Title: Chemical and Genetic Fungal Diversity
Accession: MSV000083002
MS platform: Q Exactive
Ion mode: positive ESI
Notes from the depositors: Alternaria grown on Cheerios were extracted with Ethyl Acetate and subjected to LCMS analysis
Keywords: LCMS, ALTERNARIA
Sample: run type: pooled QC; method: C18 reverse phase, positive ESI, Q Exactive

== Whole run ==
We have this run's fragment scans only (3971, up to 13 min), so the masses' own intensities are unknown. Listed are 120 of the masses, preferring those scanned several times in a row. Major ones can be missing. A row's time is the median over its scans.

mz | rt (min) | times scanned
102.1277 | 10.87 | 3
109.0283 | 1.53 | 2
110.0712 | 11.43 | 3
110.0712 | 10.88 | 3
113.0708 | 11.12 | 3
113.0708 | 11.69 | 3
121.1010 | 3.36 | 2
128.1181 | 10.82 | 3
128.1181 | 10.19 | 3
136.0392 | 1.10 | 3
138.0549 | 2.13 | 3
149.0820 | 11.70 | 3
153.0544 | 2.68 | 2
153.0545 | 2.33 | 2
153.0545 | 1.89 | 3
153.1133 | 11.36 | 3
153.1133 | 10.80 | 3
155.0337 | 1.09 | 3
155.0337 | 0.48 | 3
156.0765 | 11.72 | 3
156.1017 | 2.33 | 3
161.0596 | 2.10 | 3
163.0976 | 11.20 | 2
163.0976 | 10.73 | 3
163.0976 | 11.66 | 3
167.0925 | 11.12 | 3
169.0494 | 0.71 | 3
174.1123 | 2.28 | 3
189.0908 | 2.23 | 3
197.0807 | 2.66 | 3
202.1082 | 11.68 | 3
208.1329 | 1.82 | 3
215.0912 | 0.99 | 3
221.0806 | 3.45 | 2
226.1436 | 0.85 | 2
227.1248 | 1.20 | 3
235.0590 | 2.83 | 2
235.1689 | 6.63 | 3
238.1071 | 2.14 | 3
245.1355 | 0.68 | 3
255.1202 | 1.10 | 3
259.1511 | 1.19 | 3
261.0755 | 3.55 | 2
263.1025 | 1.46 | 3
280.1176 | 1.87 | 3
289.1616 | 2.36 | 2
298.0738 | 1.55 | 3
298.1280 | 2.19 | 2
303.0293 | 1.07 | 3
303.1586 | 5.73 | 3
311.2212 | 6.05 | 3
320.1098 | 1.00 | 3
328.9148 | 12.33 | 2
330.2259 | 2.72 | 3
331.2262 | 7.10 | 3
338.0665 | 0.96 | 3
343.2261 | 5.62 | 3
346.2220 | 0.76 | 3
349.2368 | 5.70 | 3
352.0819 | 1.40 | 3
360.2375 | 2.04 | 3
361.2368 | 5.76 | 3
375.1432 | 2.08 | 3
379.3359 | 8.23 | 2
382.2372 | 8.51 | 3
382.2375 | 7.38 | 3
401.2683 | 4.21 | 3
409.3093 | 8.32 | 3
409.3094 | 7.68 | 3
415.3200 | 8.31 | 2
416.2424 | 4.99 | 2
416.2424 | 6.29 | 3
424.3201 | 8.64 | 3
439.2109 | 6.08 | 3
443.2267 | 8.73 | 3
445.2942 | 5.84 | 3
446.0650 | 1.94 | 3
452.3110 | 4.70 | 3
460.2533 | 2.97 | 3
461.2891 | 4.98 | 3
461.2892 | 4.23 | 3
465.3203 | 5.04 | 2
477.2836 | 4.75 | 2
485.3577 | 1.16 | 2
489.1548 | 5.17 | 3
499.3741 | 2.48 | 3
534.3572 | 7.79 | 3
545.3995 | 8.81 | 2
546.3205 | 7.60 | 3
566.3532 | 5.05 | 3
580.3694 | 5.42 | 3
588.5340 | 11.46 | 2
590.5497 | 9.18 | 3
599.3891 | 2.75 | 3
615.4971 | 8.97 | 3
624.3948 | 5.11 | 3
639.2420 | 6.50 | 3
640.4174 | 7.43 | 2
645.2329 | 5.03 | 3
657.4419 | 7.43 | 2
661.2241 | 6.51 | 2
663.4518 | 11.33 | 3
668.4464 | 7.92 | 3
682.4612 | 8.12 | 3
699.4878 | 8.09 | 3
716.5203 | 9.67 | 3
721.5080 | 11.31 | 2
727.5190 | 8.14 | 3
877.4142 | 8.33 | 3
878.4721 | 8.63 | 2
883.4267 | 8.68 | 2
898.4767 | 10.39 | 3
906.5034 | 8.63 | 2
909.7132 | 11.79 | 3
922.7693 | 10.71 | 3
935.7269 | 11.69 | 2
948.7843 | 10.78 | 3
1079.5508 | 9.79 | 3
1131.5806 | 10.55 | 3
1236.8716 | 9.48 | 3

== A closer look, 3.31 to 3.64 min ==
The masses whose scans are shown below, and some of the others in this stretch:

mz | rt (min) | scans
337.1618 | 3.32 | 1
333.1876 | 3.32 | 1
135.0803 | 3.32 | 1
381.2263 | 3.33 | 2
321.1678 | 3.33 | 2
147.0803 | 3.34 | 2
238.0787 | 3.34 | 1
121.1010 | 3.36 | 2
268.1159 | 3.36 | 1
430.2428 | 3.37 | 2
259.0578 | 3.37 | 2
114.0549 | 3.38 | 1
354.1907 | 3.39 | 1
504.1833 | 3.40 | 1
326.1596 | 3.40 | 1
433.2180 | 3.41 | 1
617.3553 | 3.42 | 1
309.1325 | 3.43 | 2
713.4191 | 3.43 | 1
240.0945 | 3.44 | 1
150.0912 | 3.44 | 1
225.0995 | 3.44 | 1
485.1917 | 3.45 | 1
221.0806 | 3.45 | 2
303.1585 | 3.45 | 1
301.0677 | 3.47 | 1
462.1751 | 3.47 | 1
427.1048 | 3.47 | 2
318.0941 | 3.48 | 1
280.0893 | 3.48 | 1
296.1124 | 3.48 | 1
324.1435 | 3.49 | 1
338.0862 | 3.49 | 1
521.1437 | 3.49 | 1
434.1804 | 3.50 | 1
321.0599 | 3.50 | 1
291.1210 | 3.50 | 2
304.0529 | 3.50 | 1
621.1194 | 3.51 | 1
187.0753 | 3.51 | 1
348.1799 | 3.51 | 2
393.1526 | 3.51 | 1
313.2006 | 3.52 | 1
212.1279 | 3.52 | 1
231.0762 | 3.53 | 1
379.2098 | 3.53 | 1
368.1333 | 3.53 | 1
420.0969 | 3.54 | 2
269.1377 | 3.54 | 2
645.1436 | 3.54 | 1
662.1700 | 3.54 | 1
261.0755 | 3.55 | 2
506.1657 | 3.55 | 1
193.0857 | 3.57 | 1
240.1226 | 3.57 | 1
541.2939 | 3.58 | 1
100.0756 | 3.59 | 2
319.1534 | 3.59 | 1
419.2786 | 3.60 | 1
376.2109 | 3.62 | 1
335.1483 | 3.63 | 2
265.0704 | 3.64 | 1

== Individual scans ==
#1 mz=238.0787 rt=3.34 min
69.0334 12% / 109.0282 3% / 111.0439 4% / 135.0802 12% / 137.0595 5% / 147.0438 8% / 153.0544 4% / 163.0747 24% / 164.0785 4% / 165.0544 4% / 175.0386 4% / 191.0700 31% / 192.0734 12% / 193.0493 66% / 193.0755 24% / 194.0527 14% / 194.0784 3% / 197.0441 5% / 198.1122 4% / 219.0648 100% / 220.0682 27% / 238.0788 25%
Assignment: [M+H]+ of C12H12O5; best candidate, uncertain: Radicinin, CC=Cc1cc2c(c(=O)o1)C(=O)C(O)C(C)O2. What was isolated is the M+1 isotope of that ion. Confidence 0.59.

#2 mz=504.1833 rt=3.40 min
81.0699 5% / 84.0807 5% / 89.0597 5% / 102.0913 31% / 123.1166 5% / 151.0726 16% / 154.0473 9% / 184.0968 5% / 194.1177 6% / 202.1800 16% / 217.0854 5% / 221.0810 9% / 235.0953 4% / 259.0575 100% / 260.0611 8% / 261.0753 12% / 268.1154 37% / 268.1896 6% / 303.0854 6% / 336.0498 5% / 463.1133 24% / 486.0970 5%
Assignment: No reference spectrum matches. Ranked ion formulas (unconfirmed): C23H31NNaO10+, score 0.09. Low-mass fragments fit 123.1166 C9H15+, 102.0913 C5H12NO+, 81.0699 C6H9+.

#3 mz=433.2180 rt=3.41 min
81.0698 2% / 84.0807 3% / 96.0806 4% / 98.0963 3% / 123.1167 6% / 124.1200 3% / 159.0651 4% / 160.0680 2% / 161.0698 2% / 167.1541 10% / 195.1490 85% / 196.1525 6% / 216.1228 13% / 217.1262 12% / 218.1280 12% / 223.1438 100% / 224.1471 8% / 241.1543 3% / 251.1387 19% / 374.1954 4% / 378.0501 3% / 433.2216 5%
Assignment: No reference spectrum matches. Ranked ion formulas (unconfirmed): C20H37N2O4S2+, score 0.27. Low-mass fragments fit 167.1541 C10H19N2+, 123.1167 C9H15+.

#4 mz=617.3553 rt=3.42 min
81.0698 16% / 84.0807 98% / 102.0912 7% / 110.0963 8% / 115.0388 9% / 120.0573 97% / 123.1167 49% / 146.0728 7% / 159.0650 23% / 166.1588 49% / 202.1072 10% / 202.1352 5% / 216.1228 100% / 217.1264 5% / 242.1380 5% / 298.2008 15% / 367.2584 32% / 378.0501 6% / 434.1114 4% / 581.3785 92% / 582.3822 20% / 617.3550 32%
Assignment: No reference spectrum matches. No confident formula. Losses from the precursor: HCl to 581.3785. Low-mass fragments fit 166.1588 C11H20N+, 159.0650 C7H11O4+, 123.1167 C9H15+, 115.0388 C5H7O3+, 110.0963 C7H12N+, 102.0912 C5H12NO+, 84.0807 C5H10N+, 81.0698 C6H9+.

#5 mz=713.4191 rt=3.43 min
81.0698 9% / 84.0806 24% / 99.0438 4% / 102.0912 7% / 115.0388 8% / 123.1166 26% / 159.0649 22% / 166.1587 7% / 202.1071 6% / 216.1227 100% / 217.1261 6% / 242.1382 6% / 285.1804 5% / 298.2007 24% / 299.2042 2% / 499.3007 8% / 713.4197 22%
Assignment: Best ion formula, uncertain: C36H61N2O12+. Confidence 0.67.
Fragment ions:
  81.0698 C6H9+
  84.0806 C5H10N+
  102.0912 C5H12NO+
  115.0388 C5H7O3+
  123.1166 C9H15+
  159.0649 C7H11O4+
  166.1587 C11H20N+
  202.1071 C9H16NO4+
  216.1227 C10H18NO4+
  242.1382 C12H20NO4+
  285.1804 C14H25N2O4+
  298.2007 C16H28NO4+
  499.3007 C25H43N2O8+
  713.4197 C36H61N2O12+ precursor

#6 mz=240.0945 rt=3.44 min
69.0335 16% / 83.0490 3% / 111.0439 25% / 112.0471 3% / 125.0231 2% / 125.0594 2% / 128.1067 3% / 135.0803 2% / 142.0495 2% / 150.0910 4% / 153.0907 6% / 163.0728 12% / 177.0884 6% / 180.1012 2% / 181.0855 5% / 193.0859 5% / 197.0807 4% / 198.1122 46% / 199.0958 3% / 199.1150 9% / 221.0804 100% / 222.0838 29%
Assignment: Ion C12H15O5+, likely [M+H]+ of C12H14O5; structure open. What was isolated is the M+1 isotope of that ion. Confidence 0.92.

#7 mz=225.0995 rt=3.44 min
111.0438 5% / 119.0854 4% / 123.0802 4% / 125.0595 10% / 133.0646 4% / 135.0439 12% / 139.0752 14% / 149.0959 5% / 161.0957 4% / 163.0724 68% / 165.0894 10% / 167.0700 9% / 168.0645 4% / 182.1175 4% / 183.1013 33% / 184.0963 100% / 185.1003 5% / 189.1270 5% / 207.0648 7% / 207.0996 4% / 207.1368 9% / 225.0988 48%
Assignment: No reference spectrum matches. No confident formula. Low-mass fragments fit 149.0959 C10H13O+.

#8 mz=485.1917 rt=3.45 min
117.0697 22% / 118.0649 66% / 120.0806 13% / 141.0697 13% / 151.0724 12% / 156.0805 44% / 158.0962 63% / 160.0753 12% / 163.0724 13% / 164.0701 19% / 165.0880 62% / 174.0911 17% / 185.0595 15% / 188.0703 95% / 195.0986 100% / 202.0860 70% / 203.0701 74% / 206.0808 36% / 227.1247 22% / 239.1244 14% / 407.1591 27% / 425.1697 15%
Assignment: Best ion formula, uncertain: C25H29N2O8+. Confidence 0.51.
Possible structures for C25H28N2O8 [M+H]+ (probability):
  CC(=O)OC(c1ccccc1)C(NC(=O)C1(N)CCC(O)(c2ccccc2)C1OC(C)=O)C(=O)O 0.17
  none of these 0.83
Fragment ions:
  117.0697 C9H9+
  118.0649 C8H8N+
  120.0806 C8H10N+
  141.0697 C11H9+
  156.0805 C11H10N+
  158.0962 C11H12N+
  160.0753 C10H10NO+
  164.0701 C9H10NO2+
  174.0911 C11H12NO+
  185.0595 C12H9O2+
  188.0703 C11H10NO2+
  202.0860 C12H12NO2+
  203.0701 C12H11O3+
  206.0808 C11H12NO3+
  239.1244 C8H19N2O6+
  407.1591 C23H23N2O5+ (C2H6O3 lost)
  425.1697 C23H25N2O6+ (C2H4O2 lost)

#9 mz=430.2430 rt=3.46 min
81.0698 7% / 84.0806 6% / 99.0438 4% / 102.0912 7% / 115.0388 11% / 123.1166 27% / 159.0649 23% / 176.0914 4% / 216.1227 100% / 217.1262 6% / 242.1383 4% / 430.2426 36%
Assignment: [M+H]+ of C21H35NO8, probably COC(=O)CCC(=O)OCCN1C(C)(C)CC(OC(=O)CCC(=O)OC)CC1(C)C. Confidence 0.78. Class: Carboxylic acids and derivatives.
Possible structures for C21H35NO8 [M+H]+ (probability):
  COC(=O)CCC(=O)OCCN1C(C)(C)CC(OC(=O)CCC(=O)OC)CC1(C)C 0.78
  none of these 0.22
Fragment ions:
  81.0698 C6H9+
  84.0806 C5H10N+ tetrahydropyridinium (piperidine type)
  102.0912 C5H12NO+
  115.0388 C5H7O3+
  123.1166 C9H15+
  159.0649 C7H11O4+
  176.0914 C7H14NO4+
  216.1227 C10H18NO4+
  242.1383 C12H20NO4+
  430.2426 C21H36NO8+ precursor

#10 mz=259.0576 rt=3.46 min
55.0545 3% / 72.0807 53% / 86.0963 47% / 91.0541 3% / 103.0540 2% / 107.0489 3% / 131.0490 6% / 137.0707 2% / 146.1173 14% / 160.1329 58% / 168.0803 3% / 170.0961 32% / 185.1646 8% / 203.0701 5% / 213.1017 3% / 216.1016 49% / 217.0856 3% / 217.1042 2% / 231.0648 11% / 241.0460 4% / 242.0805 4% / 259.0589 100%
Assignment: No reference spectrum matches. No confident formula. Low-mass fragments fit 91.0541 C7H7+, 72.0807 C4H10N+, 55.0545 C4H7+.

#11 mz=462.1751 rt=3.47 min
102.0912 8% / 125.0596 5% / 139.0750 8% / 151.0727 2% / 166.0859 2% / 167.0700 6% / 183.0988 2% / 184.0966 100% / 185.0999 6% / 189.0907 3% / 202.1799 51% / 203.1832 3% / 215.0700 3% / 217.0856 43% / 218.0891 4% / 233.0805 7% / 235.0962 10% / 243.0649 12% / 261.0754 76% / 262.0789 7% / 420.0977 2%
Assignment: Ion C23H28NO9+, likely [M+H]+ of C23H27NO9; structure open. Confidence 0.81.
Fragment ions:
  102.0912 C5H12NO+
  125.0596 C7H9O2+
  139.0750 C8H11O2+
  167.0700 C9H11O3+
  184.0966 C9H14NO3+
  217.0856 C13H13O3+
  233.0805 C13H13O4+
  235.0962 C13H15O4+
  243.0649 C14H11O4+
  261.0754 C14H13O5+

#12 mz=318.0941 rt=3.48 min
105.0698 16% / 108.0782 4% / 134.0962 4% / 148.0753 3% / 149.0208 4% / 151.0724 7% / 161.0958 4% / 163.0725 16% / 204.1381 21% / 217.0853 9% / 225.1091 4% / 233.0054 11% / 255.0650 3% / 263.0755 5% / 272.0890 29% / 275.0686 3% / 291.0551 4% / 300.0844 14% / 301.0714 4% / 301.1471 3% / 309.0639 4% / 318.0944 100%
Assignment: Ion C14H17NNaO6+, likely [M+Na]+ of C14H17NO6; structure open. Confidence 0.77.
Fragment ions:
  105.0698 C8H9+
  108.0782 C5H11NNa+
  134.0962 C9H12N+
  148.0753 C9H10NO+
  149.0208 C6H6NaO3+
  151.0724 C7H12NaO2+
  161.0958 C11H13O+
  163.0725 C8H12NaO2+
  217.0853 C13H13O3+
  233.0054 C9H6NaO6+ (C5H11N lost)
  263.0755 C11H14NNaO5+•
  272.0890 C13H15NNaO4+ (CH2O2 lost)
  300.0844 C14H15NNaO5+ (H2O lost)
  318.0944 C14H17NNaO6+ precursor

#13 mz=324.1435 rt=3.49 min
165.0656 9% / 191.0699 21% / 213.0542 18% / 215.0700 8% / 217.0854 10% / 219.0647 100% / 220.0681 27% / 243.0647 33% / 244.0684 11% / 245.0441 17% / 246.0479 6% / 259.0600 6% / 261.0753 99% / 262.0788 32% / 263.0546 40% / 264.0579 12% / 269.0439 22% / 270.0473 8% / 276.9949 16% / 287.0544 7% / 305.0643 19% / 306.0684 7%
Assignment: Best ion formula, uncertain: C16H22NO6+. Confidence 0.68.
Fragment ions:
  191.0699 C11H11O3+
  213.0542 C13H9O3+
  215.0700 C13H11O3+
  217.0854 C13H13O3+
  219.0647 C12H11O4+
  243.0647 C14H11O4+
  261.0753 C14H13O5+

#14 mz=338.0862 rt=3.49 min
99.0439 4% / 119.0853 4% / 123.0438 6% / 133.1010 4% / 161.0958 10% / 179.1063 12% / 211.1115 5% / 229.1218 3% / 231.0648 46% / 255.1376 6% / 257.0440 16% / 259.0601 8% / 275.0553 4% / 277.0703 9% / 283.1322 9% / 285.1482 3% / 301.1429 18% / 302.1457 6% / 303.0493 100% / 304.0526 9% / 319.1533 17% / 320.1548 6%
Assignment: Tentatively alternarian acid, COc1cc(O)c(C(=O)O)c(-c2c(C)cc(C(=O)O)oc2=O)c1 or a related isomer (C15H12O8, [M+NH4]+). Confidence 0.59.
Possible structures for C15H12O8 [M+NH4]+ (probability):
  alternarian acid, COc1cc(O)c(C(=O)O)c(-c2c(C)cc(C(=O)O)oc2=O)c1 0.39
  COc1cc(O)cc(-c2c(C)cc(C(=O)O)oc2=O)c1C(=O)O 0.06
  COc1cc(O)c2c(=O)oc(C(=O)O)c(C(C)=CC(=O)O)c2c1 0.05
  COc1cc(O)c(C(=O)O)c(-c2c(C)cc(=O)oc2C(=O)O)c1 0.03
  none of these 0.47
Fragment ions:
  99.0439 C5H7O2+
  123.0438 C7H7O2+
  133.1010 C10H13+
  161.0958 C11H13O+
  231.0648 C13H11O4+
  257.0440 C14H9O5+
  259.0601 C14H11O5+ (CH5NO3 lost)
  277.0703 C14H13O6+ (CH3NO2 lost)
  303.0493 C15H11O7+ (H2O + NH3 lost)

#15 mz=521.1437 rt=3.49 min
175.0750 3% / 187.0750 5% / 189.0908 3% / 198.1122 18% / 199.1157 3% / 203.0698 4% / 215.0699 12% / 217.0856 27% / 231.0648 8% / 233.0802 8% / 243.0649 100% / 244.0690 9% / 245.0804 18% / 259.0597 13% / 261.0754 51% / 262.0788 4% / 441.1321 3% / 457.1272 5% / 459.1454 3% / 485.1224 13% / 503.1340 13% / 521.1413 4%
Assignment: Best ion formula, uncertain: C28H25O10+. Confidence 0.81.
Fragment ions:
  187.0750 C12H11O2+
  215.0699 C13H11O3+
  217.0856 C13H13O3+
  231.0648 C13H11O4+
  233.0802 C13H13O4+
  243.0649 C14H11O4+
  245.0804 C14H13O4+
  259.0597 C14H11O5+
  261.0754 C14H13O5+
  457.1272 C27H21O7+ (CH2O2 + H2O lost)
  485.1224 C28H21O8+ (2 H2O lost)
  503.1340 C28H23O9+ (H2O lost)
  521.1413 C28H25O10+ precursor

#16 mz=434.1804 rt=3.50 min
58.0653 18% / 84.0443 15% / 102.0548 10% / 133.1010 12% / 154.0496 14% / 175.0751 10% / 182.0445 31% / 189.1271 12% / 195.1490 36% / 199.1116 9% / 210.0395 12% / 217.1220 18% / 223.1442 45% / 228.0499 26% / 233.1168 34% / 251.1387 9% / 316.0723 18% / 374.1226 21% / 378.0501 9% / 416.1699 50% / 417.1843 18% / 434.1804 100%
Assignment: Ion C22H28NO8+, likely [M+H]+ of C22H27NO8; structure open. Confidence 0.82.
Fragment ions:
  58.0653 C3H8N+
  84.0443 C4H6NO+
  102.0548 C4H8NO2+
  133.1010 C10H13+
  154.0496 C7H8NO3+
  175.0751 C11H11O2+
  182.0445 C8H8NO4+
  189.1271 C13H17O+
  199.1116 C14H15O+
  210.0395 C9H8NO5+
  217.1220 C14H17O2+
  228.0499 C9H10NO6+
  233.1168 C14H17O3+
  316.0723 C20H12O4+•
  374.1226 C19H20NO7+ (C3H8O lost)
  416.1699 C22H26NO7+ (H2O lost)
  434.1804 C22H28NO8+ precursor

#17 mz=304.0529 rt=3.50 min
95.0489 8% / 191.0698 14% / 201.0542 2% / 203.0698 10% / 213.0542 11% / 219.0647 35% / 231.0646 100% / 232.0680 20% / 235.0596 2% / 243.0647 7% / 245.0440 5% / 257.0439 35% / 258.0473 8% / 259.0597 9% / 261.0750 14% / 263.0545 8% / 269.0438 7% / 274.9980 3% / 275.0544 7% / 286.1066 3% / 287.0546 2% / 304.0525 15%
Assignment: Best ion formula, uncertain: C15H11O7+. What was isolated is the M+1 isotope of that ion. Confidence 0.58.

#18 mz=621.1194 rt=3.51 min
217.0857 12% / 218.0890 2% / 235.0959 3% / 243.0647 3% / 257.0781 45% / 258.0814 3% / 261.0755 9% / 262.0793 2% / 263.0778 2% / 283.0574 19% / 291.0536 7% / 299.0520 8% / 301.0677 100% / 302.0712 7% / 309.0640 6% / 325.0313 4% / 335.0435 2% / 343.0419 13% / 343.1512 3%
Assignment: Best ion formula, uncertain: C29H26NaO14+. Another ion of the same compound would help confirm this. Confidence 0.58.
Fragment ions:
  217.0857 C13H13O3+
  257.0781 C13H14NaO4+
  261.0755 C14H13O5+
  283.0574 C14H12NaO5+
  299.0520 C14H12NaO6+
  301.0677 C14H14NaO6+
  343.0419 C15H12NaO8+

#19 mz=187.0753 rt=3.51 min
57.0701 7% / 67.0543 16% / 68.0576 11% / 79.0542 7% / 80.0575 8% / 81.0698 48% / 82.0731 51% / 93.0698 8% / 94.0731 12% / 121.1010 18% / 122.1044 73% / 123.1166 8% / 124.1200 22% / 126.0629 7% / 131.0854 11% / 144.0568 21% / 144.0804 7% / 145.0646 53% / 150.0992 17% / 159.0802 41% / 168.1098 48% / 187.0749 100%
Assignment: Composition C12H11O2+; not identified further. This scan alone may not settle the call.

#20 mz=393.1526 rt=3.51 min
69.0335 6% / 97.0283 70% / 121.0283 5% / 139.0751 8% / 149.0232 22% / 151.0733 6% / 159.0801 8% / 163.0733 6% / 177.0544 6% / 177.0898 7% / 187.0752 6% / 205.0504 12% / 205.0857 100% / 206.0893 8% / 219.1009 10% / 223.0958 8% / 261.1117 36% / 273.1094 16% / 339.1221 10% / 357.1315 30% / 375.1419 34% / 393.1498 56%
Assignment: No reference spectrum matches. Ranked ion formulas (unconfirmed): C19H22N4NaO4+, score 0.27; C14H26N4O7P+, score 0.16. Losses from the precursor: H2O to 375.1419, 2 H2O to 357.1315, 3 H2O to 339.1221, C5H8O4 to 261.1117. Low-mass fragments fit 97.0283 C5H5O2+, 69.0335 C4H5O+.

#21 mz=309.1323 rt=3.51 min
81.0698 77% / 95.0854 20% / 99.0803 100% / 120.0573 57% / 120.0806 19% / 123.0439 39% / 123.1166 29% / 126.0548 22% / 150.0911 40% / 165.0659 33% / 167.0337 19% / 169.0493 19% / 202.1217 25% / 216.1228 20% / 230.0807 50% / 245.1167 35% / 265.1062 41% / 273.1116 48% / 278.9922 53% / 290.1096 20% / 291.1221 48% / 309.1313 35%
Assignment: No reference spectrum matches. No confident formula. Losses from the precursor: H2O to 291.1221, 2 H2O to 273.1116, CH2O2 + H2O to 245.1167. Low-mass fragments fit 169.0493 C8H9O4+, 150.0911 C9H12NO+, 126.0548 C6H8NO2+, 123.1166 C9H15+, 123.0439 C7H7O2+, 120.0806 C8H10N+, 99.0803 C6H11O+, 95.0854 C7H11+, 81.0698 C6H9+.

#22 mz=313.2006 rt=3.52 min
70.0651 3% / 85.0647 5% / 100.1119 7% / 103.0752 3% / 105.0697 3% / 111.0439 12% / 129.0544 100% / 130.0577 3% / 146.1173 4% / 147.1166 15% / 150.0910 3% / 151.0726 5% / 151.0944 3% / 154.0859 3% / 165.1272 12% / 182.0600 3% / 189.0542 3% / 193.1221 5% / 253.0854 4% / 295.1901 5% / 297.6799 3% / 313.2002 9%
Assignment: Best ion formula, uncertain: C17H29O5+. Confidence 0.90.
Fragment ions:
  85.0647 C5H9O+
  111.0439 C6H7O2+
  129.0544 C6H9O3+
  147.1166 C11H15+
  165.1272 C11H17O+
  193.1221 C12H17O2+
  295.1901 C17H27O4+ (H2O lost)
  313.2002 C17H29O5+ precursor

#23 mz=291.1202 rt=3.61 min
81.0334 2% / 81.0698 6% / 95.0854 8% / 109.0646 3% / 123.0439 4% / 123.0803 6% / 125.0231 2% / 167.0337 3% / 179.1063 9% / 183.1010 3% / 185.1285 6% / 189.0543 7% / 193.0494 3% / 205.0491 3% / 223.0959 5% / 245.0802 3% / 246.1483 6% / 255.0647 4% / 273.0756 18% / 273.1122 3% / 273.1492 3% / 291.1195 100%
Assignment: Best ion formula, uncertain: C14H20NaO5+. This scan alone may not settle the call. Confidence 0.78.
Fragment ions:
  81.0334 C5H5O+
  81.0698 C6H9+
  95.0854 C7H11+
  109.0646 C7H9O+
  123.0439 C7H7O2+
  123.0803 C8H11O+
  125.0231 C6H5O3+
  167.0337 C8H7O4+
  179.1063 C11H15O2+
  183.1010 C10H15O3+
  189.0543 C11H9O3+
  193.0494 C10H9O4+
  223.0959 C12H15O4+ (C2H5NaO lost)
  291.1195 C14H20NaO5+ precursor

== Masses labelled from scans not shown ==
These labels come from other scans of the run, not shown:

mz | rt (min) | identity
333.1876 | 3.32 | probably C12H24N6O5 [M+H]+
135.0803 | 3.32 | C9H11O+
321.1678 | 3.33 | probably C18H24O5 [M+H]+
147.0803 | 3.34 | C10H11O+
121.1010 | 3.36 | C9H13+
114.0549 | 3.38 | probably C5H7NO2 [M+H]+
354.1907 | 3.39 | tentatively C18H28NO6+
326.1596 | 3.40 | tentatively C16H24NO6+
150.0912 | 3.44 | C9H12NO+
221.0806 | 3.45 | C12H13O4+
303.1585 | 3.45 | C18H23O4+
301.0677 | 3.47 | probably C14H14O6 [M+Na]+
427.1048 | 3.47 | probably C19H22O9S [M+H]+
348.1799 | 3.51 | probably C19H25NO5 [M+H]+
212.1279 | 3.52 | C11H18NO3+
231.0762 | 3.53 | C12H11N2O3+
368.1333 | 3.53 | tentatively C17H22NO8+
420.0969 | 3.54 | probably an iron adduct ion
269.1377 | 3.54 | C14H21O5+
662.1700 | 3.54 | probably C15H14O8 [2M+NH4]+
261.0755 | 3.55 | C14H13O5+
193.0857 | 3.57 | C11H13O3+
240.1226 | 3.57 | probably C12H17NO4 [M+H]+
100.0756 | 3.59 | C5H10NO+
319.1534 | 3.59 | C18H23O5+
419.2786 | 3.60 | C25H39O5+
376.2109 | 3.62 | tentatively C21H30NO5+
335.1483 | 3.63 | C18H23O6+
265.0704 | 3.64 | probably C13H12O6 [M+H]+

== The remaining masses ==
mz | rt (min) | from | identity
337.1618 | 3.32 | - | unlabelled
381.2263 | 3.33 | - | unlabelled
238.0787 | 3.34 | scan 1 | perhaps an isotope peak of C12H13O5+
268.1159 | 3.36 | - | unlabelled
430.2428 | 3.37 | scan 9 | likely COC(=O)CCC(=O)OCCN1C(C)(C)CC(OC(=O)CCC(=O)OC)CC1(C)C, C21H35NO8 [M+H]+, usually a lab contaminant
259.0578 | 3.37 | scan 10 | unlabelled
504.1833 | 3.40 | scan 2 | unlabelled
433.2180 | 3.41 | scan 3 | unlabelled
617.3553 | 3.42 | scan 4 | unlabelled
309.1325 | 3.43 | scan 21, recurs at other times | unlabelled (perhaps background, or a peak's tail)
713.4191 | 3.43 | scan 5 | tentatively C36H61N2O12+
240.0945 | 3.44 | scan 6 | perhaps an isotope peak of C12H15O5+
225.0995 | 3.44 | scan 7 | unlabelled
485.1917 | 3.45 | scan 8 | tentatively C25H29N2O8+
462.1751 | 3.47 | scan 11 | probably C23H27NO9 [M+H]+
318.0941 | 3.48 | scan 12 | probably C14H17NO6 [M+Na]+
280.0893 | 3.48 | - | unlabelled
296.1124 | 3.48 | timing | probably [M+H]+ of the molecule that gives 318.0941 (C14H17NO6)
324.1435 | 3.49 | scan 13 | tentatively C16H22NO6+
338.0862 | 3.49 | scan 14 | tentatively alternarian acid or an isomer, C15H12O8 [M+NH4]+
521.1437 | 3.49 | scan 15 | tentatively C28H25O10+
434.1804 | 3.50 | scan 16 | probably C22H27NO8 [M+H]+
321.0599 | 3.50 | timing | probably [M+H]+ of the molecule that gives 338.0862 (tentatively alternarian acid or an isomer)
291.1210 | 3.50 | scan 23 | tentatively C14H20NaO5+
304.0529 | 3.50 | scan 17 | perhaps an isotope peak of C15H11O7+
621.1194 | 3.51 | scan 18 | tentatively C29H26NaO14+
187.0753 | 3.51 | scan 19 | probably C12H11O2+
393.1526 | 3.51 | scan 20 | unlabelled
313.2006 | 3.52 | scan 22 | tentatively C17H29O5+
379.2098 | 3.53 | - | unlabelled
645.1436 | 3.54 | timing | probably [2M+H]+ of the molecule that gives 662.1700 (C15H14O8)
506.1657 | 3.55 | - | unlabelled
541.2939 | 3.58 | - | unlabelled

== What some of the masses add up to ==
- At 3.48 min, 2 masses probably come from one molecule, C14H17NO6: 318.0941 [M+Na]+ and 296.1124 [M+H]+.
- At 3.49 min, 2 masses probably come from one molecule, tentatively alternarian acid or an isomer (C15H12O8): 338.0862 [M+NH4]+ and 321.0599 [M+H]+.
- At 3.54 min, 2 masses probably come from one molecule, C15H14O8: 662.1700 [2M+NH4]+ and 645.1436 [2M+H]+.